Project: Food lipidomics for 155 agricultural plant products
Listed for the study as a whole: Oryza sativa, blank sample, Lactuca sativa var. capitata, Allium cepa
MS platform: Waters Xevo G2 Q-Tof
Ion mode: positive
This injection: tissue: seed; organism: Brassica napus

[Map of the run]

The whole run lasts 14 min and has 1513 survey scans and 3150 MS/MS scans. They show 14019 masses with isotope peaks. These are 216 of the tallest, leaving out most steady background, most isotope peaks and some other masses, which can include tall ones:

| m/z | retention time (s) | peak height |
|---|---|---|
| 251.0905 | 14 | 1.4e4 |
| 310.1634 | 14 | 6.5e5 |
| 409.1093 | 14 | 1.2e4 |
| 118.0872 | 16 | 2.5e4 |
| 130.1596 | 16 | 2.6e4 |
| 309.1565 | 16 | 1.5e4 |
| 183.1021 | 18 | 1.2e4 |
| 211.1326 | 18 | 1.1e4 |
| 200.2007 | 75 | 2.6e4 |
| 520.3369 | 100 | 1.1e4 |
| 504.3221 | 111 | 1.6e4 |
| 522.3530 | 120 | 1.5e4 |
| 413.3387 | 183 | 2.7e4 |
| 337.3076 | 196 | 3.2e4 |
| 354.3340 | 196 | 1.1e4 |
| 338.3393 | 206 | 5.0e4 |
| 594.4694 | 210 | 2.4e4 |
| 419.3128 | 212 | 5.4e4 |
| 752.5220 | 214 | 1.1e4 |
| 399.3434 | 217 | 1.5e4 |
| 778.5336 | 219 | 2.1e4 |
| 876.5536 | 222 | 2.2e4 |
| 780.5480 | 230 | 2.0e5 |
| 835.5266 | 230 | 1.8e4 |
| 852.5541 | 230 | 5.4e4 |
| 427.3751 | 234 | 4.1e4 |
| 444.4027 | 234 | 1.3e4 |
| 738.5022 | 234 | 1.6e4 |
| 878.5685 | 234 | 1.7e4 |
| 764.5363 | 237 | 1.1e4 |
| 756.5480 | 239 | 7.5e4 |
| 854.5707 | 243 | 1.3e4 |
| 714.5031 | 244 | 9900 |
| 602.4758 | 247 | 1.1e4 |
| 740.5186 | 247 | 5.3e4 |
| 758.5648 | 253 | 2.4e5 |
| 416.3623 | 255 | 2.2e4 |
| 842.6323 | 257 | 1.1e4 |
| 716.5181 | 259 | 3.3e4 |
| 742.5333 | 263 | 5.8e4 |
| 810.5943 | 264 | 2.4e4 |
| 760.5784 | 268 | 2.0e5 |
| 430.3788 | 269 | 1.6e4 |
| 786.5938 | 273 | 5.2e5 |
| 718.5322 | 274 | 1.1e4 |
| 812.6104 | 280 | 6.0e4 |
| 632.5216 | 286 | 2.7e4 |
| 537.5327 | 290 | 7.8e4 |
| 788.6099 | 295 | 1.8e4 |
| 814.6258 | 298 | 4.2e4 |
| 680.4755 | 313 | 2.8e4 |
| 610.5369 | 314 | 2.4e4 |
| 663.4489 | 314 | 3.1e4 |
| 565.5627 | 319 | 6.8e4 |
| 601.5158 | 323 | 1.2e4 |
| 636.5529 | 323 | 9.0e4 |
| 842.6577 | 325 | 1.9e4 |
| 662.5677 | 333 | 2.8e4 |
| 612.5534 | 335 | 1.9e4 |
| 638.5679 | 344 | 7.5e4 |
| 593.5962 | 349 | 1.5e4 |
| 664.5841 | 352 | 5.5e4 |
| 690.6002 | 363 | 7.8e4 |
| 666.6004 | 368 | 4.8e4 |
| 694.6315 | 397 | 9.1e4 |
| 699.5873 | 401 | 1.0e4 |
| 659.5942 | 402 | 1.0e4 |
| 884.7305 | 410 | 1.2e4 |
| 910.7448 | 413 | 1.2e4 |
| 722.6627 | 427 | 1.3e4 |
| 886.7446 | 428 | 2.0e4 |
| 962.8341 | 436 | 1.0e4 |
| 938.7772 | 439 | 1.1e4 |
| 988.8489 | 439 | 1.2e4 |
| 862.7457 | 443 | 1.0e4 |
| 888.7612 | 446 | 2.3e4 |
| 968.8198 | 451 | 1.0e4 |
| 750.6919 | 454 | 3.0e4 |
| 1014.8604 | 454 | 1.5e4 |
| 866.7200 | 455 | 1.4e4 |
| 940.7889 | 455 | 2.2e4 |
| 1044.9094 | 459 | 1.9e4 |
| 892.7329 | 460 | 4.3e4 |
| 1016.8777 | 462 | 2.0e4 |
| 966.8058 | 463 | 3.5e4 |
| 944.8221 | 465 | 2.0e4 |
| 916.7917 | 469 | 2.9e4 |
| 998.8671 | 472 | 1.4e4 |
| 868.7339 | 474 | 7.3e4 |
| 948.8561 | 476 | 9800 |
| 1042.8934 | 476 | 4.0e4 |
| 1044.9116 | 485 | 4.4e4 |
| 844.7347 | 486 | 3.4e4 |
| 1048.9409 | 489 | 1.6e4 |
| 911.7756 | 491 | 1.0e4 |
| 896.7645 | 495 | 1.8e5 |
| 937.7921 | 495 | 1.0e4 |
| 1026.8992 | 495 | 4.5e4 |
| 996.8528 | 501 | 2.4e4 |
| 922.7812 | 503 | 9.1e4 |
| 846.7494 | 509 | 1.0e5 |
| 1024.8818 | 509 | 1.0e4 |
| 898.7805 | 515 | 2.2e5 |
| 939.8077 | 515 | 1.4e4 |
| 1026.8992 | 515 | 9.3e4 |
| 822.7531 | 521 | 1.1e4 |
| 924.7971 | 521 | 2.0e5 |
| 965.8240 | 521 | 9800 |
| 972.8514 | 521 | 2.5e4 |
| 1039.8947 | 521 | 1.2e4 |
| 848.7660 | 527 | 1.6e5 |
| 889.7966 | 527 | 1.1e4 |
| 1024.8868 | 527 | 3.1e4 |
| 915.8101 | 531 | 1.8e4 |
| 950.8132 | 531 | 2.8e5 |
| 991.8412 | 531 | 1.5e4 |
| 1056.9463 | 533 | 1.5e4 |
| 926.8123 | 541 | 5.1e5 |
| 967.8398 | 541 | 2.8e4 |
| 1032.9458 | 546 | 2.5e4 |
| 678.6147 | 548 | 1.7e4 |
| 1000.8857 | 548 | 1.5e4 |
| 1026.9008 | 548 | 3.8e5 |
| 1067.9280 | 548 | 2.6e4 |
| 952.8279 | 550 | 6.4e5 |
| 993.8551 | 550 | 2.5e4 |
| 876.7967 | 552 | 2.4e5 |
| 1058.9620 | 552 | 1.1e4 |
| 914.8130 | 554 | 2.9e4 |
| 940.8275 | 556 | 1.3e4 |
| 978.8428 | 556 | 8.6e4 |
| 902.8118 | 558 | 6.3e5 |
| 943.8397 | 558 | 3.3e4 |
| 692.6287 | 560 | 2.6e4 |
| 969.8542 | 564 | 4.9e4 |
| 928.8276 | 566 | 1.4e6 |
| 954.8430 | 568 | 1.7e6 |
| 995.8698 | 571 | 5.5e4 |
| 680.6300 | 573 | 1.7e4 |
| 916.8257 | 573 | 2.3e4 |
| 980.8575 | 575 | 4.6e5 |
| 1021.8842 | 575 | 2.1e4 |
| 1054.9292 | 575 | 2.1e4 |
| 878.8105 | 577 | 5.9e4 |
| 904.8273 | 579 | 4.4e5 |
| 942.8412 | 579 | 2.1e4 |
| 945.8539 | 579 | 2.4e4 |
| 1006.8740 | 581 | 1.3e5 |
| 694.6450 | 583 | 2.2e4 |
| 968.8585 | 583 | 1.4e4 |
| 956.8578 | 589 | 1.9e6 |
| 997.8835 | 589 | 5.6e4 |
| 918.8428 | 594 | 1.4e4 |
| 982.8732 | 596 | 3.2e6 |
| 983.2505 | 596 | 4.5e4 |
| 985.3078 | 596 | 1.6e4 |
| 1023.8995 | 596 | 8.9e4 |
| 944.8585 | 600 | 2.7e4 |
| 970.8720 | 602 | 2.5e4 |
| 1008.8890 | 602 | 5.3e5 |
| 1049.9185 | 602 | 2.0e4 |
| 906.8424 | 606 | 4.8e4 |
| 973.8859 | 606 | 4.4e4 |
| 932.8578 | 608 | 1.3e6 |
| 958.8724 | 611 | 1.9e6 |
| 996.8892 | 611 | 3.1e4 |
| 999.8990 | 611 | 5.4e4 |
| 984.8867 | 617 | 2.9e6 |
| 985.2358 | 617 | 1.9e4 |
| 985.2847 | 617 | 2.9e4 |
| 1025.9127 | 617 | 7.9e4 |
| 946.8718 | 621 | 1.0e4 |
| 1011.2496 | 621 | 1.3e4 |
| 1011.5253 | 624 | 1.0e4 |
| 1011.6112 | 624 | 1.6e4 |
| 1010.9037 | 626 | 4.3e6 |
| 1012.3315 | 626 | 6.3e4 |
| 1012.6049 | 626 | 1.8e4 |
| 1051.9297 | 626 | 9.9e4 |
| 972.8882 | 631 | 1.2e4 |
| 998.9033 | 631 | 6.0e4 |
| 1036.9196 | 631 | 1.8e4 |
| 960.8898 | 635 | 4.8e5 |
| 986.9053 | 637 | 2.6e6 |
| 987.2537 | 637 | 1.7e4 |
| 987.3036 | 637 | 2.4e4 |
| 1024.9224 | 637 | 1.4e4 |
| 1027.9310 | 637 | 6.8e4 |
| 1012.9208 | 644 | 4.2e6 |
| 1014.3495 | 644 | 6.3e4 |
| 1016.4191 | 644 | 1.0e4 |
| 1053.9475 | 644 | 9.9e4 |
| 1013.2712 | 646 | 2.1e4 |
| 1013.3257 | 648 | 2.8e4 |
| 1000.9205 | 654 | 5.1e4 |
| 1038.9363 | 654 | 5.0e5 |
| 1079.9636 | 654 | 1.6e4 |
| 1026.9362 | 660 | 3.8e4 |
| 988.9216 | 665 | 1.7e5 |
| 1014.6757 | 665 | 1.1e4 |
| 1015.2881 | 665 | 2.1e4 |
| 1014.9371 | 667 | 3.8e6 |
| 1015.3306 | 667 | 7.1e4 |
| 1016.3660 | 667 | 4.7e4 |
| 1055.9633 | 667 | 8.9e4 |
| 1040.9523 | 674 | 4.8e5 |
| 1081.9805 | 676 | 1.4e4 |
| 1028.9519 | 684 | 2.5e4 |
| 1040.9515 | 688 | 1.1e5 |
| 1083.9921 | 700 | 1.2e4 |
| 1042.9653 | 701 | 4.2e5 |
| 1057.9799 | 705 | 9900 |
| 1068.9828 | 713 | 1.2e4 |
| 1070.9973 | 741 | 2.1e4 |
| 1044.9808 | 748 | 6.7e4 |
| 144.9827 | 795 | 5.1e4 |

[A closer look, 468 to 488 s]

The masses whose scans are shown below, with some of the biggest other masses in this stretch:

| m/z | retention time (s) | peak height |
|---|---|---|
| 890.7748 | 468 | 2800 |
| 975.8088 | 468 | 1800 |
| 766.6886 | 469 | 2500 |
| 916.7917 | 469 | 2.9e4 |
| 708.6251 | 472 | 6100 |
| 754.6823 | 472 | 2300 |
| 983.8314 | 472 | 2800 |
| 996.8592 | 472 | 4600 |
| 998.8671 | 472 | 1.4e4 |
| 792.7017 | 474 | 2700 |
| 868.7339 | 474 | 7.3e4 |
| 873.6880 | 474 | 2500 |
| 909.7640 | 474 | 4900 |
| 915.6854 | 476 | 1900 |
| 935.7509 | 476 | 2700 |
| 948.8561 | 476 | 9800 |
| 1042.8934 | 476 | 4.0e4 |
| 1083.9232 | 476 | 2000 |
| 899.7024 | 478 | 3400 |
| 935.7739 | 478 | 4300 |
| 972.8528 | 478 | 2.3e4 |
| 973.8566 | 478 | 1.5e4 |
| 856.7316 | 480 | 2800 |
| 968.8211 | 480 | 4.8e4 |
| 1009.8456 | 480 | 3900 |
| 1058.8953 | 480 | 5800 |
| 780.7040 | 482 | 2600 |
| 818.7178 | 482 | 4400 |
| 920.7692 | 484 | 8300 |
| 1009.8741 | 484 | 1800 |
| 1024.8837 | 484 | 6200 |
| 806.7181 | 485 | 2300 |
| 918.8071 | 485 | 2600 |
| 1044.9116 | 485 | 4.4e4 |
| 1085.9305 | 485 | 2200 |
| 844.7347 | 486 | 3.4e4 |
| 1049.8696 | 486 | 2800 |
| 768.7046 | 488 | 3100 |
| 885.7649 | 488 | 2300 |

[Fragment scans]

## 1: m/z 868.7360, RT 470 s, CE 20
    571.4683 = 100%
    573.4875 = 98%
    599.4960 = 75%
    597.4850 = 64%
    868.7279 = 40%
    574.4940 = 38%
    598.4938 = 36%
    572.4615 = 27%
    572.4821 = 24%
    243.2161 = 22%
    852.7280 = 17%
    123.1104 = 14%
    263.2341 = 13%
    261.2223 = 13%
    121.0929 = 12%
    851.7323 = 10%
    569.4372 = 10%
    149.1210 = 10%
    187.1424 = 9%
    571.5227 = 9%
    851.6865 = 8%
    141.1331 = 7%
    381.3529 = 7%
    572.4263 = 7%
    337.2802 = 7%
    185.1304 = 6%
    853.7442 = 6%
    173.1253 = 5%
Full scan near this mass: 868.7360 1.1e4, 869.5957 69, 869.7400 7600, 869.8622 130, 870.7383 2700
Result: Level 3: TG 52:6 | C55H94O6 | [M+NH4]+. Sum composition; the individual chains are not resolved.
Assigned peaks: 261.2223 = C18H29O+ | 381.3529 = C28H45+ | 572.4821 = C37H64O4+• | 573.4875 = C37H65O4+ | 574.4940 = C37H66O4+• | 597.4850 = C39H65O4+ | 598.4938 = C39H66O4+• | 851.7323 = C55H97NO5+•

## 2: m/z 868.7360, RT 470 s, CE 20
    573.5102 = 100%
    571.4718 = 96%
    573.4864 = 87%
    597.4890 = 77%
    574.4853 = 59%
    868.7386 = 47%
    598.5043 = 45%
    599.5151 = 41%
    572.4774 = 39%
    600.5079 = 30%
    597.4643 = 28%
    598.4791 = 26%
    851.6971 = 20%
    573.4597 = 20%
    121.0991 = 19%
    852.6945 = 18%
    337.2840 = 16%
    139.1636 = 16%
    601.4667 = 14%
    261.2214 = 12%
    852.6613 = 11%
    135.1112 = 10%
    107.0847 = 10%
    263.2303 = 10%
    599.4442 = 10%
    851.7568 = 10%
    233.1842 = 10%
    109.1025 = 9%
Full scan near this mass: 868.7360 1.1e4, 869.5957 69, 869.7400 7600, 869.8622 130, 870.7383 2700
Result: Ion formula C55H98NO6+; adduct and structure open. (p = 0.93).
Assigned peaks: 107.0847 = C8H11+ | 261.2214 = C18H29O+ | 571.4718 = C37H63O4+ | 573.4864 = C37H65O4+ | 573.5102 = C34H69O6+ | 574.4853 = C36H64NO4+ | 597.4890 = C39H65O4+ | 598.5043 = C35H68NO6+ | 868.7386 = C55H98NO6+ precursor

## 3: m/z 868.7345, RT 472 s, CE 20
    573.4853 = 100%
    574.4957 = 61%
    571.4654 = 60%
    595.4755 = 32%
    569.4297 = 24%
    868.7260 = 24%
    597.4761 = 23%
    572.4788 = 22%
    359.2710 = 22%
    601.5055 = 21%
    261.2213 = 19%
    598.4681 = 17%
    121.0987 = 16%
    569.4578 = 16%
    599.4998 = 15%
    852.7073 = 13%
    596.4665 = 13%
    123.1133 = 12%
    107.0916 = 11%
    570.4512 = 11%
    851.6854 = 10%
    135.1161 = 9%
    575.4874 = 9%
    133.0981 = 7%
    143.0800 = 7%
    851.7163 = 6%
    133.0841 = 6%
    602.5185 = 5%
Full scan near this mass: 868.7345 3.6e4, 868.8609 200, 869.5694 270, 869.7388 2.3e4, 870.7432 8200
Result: Ion formula C55H98NO6+; adduct and structure open. (p = 0.97).
Assigned peaks: 135.1161 = C10H15+ | 261.2213 = C18H29O+ | 569.4578 = C37H61O4+ | 570.4512 = C36H60NO4+ | 572.4788 = C37H64O4+• | 573.4853 = C37H65O4+ | 574.4957 = C37H66O4+• | 596.4665 = C38H62NO4+ | 597.4761 = C38H63NO4+• | 601.5055 = C38H67NO4+• | 851.7163 = C55H95O6+ loss of NH3 | 852.7073 = C54H94NO6+ loss of CH4

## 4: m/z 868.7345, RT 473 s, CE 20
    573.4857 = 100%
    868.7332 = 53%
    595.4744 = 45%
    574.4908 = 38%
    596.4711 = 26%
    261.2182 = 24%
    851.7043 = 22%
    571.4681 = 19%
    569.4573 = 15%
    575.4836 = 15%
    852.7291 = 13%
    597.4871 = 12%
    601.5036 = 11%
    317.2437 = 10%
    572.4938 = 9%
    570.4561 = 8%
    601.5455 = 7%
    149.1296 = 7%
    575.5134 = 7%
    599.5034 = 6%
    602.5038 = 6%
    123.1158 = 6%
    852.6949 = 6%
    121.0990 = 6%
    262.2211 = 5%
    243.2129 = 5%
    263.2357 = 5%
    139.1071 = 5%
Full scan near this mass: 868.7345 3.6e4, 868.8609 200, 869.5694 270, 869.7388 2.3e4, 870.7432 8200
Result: The ion is best explained as C55H98NO6+.
Assigned peaks: 263.2357 = C18H31O+ | 569.4573 = C37H61O4+ | 573.4857 = C37H65O4+ | 595.4744 = C39H63O4+ | 597.4871 = C39H65O4+ | 599.5034 = C39H67O4+ | 601.5036 = C38H67NO4+• | 868.7332 = C55H98NO6+ precursor

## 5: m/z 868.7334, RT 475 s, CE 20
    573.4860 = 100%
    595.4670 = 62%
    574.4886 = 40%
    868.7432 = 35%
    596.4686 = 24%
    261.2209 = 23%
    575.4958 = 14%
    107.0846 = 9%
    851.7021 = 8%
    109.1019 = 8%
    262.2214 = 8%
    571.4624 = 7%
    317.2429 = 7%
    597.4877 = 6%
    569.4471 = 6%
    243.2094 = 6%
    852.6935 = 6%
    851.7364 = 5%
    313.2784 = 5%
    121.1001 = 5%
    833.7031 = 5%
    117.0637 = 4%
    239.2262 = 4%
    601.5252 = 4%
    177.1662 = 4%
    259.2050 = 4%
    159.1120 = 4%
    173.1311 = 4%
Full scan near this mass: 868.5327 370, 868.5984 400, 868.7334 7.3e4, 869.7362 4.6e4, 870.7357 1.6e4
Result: Ion formula C55H98NO6+; adduct and structure open. A better scan would help confirm this. (p = 0.96).
Assigned peaks: 107.0846 = C8H11+ | 109.1019 = C8H13+ | 261.2209 = C18H29O+ | 573.4860 = C37H65O4+ | 597.4877 = C39H65O4+ | 833.7031 = C55H93O5+ loss of H2O + NH3 | 868.7432 = C55H98NO6+ precursor

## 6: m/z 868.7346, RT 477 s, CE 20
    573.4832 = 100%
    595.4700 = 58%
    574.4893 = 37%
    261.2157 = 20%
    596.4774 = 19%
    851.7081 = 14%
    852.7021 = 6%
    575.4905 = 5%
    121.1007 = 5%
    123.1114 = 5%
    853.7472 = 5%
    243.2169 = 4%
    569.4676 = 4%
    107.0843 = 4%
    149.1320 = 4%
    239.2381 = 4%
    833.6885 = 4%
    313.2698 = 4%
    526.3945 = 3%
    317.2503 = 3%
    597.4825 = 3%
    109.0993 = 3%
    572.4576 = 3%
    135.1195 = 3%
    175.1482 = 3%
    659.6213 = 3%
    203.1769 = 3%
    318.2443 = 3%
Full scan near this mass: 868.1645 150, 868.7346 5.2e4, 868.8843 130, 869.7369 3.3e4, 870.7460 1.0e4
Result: Level 3: TG 52:6 | C55H94O6 | [M+NH4]+.
Assigned peaks: 121.1007 = C9H13+ | 595.4700 = C39H63O4+ | 596.4774 = C39H64O4+• | 851.7081 = C55H95O6+ loss of NH3

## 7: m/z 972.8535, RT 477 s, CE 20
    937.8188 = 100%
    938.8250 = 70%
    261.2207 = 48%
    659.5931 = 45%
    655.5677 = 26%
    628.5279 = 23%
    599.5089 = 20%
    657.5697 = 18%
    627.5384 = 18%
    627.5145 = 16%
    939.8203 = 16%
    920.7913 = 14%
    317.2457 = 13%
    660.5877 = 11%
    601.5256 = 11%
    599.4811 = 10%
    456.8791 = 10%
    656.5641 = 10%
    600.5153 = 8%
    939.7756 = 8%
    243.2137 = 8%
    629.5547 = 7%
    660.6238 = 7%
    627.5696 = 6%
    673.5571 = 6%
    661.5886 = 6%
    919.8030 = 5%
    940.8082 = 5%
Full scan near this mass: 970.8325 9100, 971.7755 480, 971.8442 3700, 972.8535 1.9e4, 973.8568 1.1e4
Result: Ion formula probably C61H114NO7+. (p = 0.80).
Assigned peaks: 261.2207 = C18H29O+ | 627.5696 = C42H75O3+ | 628.5279 = C40H70NO4+ | 655.5677 = C43H75O4+ | 656.5641 = C42H74NO4+ | 937.8188 = C61H109O6+ loss of H2O + NH3 | 938.8250 = C61H110O6+• | 939.8203 = C60H109NO6+•

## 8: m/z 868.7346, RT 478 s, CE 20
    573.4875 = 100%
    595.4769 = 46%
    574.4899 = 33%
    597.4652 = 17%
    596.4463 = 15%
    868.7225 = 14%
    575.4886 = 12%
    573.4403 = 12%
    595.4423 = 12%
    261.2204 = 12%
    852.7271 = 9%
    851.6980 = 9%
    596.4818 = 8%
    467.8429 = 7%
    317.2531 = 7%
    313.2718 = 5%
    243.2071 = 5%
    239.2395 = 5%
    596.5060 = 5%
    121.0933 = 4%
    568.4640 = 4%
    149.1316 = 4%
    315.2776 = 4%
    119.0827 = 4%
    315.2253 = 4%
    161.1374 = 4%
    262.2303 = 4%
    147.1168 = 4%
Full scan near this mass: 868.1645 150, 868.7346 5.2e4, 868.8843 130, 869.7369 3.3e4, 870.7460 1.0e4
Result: triacylglycerol; TG 52:6; C55H94O6; [M+NH4]+. Sum composition; the individual chains are not resolved.
Assigned peaks: 261.2204 = C18H29O+ | 573.4403 = C35H59NO5+• | 573.4875 = C37H65O4+ | 575.4886 = C36H65NO4+• | 596.4463 = C38H60O5+• | 596.5060 = C39H66NO3+

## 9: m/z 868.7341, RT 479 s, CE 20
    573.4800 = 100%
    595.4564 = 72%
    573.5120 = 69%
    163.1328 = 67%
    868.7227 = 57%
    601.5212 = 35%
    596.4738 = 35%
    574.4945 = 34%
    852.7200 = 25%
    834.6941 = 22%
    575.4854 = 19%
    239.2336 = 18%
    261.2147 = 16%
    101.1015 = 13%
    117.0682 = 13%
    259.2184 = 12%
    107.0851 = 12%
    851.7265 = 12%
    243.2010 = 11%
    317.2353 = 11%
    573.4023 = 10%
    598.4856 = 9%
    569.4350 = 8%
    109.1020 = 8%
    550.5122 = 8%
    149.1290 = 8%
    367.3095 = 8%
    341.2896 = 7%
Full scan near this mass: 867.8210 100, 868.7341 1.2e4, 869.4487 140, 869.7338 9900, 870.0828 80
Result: Ion formula C55H98NO6+; adduct and structure open. A better scan would help confirm this.

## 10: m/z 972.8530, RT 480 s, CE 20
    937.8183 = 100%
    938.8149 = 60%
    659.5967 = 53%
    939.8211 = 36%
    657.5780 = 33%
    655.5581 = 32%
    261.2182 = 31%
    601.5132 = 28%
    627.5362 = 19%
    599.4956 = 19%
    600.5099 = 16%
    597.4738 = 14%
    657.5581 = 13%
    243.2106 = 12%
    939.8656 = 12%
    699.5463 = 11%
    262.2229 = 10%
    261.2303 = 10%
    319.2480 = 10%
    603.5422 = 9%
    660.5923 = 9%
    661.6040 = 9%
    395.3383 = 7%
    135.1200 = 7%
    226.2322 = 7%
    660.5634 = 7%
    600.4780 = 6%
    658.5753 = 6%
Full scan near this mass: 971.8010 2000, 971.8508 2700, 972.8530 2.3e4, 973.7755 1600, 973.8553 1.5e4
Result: Ion formula probably C61H114NO7+. (p = 0.89).
Assigned peaks: 243.2106 = C18H27+ | 319.2480 = C17H35O5+ | 597.4738 = C35H65O7+ | 600.5099 = C39H68O4+• | 627.5362 = C41H71O4+ | 658.5753 = C42H76NO4+ | 659.5967 = C43H79O4+ | 660.5923 = C42H78NO4+ | 937.8183 = C61H109O6+ loss of H2O + NH3 | 938.8149 = C60H108NO6+ | 939.8211 = C60H109NO6+•

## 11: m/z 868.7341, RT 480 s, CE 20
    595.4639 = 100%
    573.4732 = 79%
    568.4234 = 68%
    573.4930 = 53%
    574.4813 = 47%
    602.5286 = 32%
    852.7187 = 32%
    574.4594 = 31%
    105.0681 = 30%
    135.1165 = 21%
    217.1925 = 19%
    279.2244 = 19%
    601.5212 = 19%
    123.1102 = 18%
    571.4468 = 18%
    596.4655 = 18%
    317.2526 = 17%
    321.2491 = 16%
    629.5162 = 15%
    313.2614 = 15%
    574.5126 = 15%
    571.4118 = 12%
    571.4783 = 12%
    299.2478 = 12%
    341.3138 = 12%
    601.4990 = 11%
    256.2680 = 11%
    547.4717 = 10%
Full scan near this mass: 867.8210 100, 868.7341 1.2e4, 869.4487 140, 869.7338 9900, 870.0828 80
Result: Ion formula C55H98NO6+; adduct and structure open.

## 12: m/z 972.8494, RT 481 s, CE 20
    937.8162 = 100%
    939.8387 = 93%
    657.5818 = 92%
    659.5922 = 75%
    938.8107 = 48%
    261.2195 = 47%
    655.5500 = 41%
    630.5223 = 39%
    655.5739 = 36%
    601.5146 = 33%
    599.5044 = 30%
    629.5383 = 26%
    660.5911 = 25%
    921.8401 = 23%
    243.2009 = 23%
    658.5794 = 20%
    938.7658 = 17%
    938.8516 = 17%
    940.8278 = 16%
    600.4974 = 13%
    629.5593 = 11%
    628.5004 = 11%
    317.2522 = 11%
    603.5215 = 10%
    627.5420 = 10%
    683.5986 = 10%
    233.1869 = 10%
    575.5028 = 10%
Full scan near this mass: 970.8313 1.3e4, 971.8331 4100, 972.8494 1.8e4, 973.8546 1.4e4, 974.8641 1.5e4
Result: Ion formula probably C61H114NO7+.

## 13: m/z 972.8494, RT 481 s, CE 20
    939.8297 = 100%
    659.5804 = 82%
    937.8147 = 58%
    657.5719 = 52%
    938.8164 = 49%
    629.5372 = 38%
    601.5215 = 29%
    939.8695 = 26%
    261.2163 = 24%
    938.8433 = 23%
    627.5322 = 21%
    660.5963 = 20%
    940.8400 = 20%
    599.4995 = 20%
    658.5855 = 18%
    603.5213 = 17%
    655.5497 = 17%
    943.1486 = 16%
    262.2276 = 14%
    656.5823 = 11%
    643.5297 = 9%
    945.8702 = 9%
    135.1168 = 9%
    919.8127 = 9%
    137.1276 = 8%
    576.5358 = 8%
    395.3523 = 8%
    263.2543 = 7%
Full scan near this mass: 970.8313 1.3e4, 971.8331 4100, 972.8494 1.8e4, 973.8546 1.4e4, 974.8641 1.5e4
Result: Ion formula probably C61H114NO7+. (p = 0.54).
Assigned peaks: 135.1168 = C10H15+ | 395.3523 = C25H47O3+ | 576.5358 = C37H70NO3+ | 601.5215 = C39H69O4+ | 603.5213 = C35H71O7+ | 627.5322 = C41H71O4+ | 629.5372 = C37H73O7+ | 643.5297 = C41H71O5+ | 655.5497 = C39H75O7+ | 656.5823 = C39H78NO6+ | 657.5719 = C42H75NO4+• | 659.5804 = C39H79O7+ | 919.8127 = C61H107O5+ loss of 2 H2O + NH3 | 938.8164 = C60H108NO6+ | 939.8297 = C60H109NO6+•

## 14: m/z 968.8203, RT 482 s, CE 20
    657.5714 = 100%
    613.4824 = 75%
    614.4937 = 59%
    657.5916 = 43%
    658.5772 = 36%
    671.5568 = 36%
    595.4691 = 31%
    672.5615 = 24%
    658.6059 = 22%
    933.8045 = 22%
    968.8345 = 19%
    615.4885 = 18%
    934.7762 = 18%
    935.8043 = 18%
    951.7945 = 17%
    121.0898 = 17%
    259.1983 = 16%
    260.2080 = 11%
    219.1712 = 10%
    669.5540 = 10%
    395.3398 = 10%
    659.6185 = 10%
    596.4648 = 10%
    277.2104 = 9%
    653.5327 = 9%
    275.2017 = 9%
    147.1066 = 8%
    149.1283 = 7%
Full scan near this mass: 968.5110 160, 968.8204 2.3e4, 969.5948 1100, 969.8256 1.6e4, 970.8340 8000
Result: Ion formula probably C61H110NO7+. (p = 0.79).
Assigned peaks: 275.2017 = C18H27O2+ | 595.4691 = C39H63O4+ | 613.4824 = C39H65O5+ | 614.4937 = C39H66O5+• | 653.5327 = C39H73O7+ | 657.5714 = C42H75NO4+• | 658.6059 = C47H78O+• | 659.6185 = C40H83O6+ | 968.8345 = C61H110NO7+ precursor

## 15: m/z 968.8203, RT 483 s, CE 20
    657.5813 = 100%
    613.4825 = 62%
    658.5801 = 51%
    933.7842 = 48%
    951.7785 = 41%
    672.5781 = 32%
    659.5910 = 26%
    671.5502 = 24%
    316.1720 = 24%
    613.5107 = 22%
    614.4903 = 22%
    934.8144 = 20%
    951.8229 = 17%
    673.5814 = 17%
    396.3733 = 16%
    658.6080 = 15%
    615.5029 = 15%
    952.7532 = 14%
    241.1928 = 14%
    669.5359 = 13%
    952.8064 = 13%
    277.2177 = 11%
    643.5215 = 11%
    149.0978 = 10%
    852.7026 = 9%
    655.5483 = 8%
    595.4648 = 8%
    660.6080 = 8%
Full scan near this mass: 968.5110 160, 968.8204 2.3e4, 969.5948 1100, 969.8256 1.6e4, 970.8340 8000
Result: Ion formula probably C61H110NO7+. (p = 0.84).
Assigned peaks: 277.2177 = C18H29O2+ | 396.3733 = C29H48+• | 613.4825 = C39H65O5+ | 614.4903 = C39H66O5+• | 655.5483 = C39H75O7+ | 657.5813 = C43H77O4+ | 658.5801 = C42H76NO4+ | 660.6080 = C46H78NO+ | 669.5359 = C42H71NO5+• | 671.5502 = C42H73NO5+• | 672.5781 = C39H78NO7+ | 951.8229 = C61H109NO6+• | 952.8064 = C61H108O7+•

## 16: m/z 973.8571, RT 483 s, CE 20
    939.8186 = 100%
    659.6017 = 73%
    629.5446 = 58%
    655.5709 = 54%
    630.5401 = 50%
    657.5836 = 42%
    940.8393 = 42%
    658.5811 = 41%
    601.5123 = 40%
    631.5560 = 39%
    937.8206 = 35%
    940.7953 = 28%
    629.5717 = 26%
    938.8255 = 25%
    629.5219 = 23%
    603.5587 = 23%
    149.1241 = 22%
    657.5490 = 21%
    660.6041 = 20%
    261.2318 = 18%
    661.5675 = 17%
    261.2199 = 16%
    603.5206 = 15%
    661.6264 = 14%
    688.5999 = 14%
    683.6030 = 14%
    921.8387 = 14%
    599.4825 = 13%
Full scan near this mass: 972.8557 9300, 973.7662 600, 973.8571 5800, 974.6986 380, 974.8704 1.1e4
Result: Ion formula probably C61H114NO7+. What was isolated is the M+1 isotope of that ion.

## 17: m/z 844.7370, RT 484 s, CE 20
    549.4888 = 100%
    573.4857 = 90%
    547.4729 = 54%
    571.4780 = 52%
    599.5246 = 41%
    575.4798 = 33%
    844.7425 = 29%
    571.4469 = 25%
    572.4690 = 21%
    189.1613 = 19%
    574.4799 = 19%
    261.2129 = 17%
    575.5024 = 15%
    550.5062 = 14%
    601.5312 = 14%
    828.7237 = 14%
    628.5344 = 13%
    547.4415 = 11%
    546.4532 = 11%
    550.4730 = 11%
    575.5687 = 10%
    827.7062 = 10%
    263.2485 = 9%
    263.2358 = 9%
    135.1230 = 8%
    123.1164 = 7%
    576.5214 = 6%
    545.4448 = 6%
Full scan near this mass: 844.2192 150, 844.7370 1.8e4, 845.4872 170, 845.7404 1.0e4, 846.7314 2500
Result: Ion formula probably C53H98NO6+. (p = 0.74).
Assigned peaks: 123.1164 = C9H15+ | 263.2358 = C18H31O+ | 546.4532 = C34H60NO4+ | 547.4729 = C35H63O4+ | 549.4888 = C35H65O4+ | 572.4690 = C36H62NO4+ | 573.4857 = C37H65O4+ | 575.5024 = C37H67O4+ | 576.5214 = C33H70NO6+ | 599.5246 = C36H71O6+ | 828.7237 = C53H96O6+• | 844.7425 = C53H98NO6+ precursor

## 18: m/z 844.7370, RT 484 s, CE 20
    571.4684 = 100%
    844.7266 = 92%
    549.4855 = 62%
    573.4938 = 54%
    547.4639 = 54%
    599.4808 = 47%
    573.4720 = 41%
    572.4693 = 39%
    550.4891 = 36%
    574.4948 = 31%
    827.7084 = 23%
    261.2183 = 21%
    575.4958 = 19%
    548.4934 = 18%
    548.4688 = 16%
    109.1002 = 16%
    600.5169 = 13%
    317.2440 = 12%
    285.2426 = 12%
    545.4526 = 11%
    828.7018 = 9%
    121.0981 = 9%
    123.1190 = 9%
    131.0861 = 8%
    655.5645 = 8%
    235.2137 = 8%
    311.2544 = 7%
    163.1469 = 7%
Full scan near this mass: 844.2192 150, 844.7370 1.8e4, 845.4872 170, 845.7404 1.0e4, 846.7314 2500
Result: Ion formula C53H98NO6+; adduct and structure open. A better scan would help confirm this.

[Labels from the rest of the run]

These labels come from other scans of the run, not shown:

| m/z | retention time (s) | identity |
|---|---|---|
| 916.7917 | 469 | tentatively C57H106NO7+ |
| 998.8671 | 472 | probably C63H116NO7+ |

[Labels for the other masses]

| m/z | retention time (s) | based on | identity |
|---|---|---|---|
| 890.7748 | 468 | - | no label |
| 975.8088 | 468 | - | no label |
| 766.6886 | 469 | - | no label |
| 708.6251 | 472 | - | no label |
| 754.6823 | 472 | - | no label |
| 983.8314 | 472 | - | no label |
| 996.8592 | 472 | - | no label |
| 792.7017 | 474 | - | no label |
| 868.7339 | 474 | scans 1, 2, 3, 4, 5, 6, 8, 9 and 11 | TG 52:6, C55H94O6 [M+NH4]+ |
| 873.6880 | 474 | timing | probably [M+Na]+ of the molecule that gives 868.7339 (TG 52:6) |
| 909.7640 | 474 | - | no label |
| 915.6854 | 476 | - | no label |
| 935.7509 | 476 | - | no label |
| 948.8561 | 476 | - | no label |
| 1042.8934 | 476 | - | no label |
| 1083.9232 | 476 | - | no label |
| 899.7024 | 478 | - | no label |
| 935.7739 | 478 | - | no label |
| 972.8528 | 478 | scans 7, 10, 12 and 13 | tentatively C61H114NO7+ |
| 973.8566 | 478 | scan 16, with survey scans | probably an isotope peak of 972.8528 |
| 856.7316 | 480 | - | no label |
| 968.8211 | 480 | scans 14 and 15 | tentatively C61H110NO7+ |
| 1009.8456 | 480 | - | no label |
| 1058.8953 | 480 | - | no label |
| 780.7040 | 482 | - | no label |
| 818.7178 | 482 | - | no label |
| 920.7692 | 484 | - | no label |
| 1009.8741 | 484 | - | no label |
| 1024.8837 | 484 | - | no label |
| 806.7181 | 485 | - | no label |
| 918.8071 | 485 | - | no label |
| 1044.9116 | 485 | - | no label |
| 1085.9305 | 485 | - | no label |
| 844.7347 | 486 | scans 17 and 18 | tentatively C53H98NO6+ |
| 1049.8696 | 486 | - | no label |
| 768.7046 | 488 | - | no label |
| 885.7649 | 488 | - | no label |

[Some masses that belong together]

- At 474 s, 2 masses probably come from one molecule, TG 52:6 (C55H94O6): 868.7339 [M+NH4]+ and 873.6880 [M+Na]+.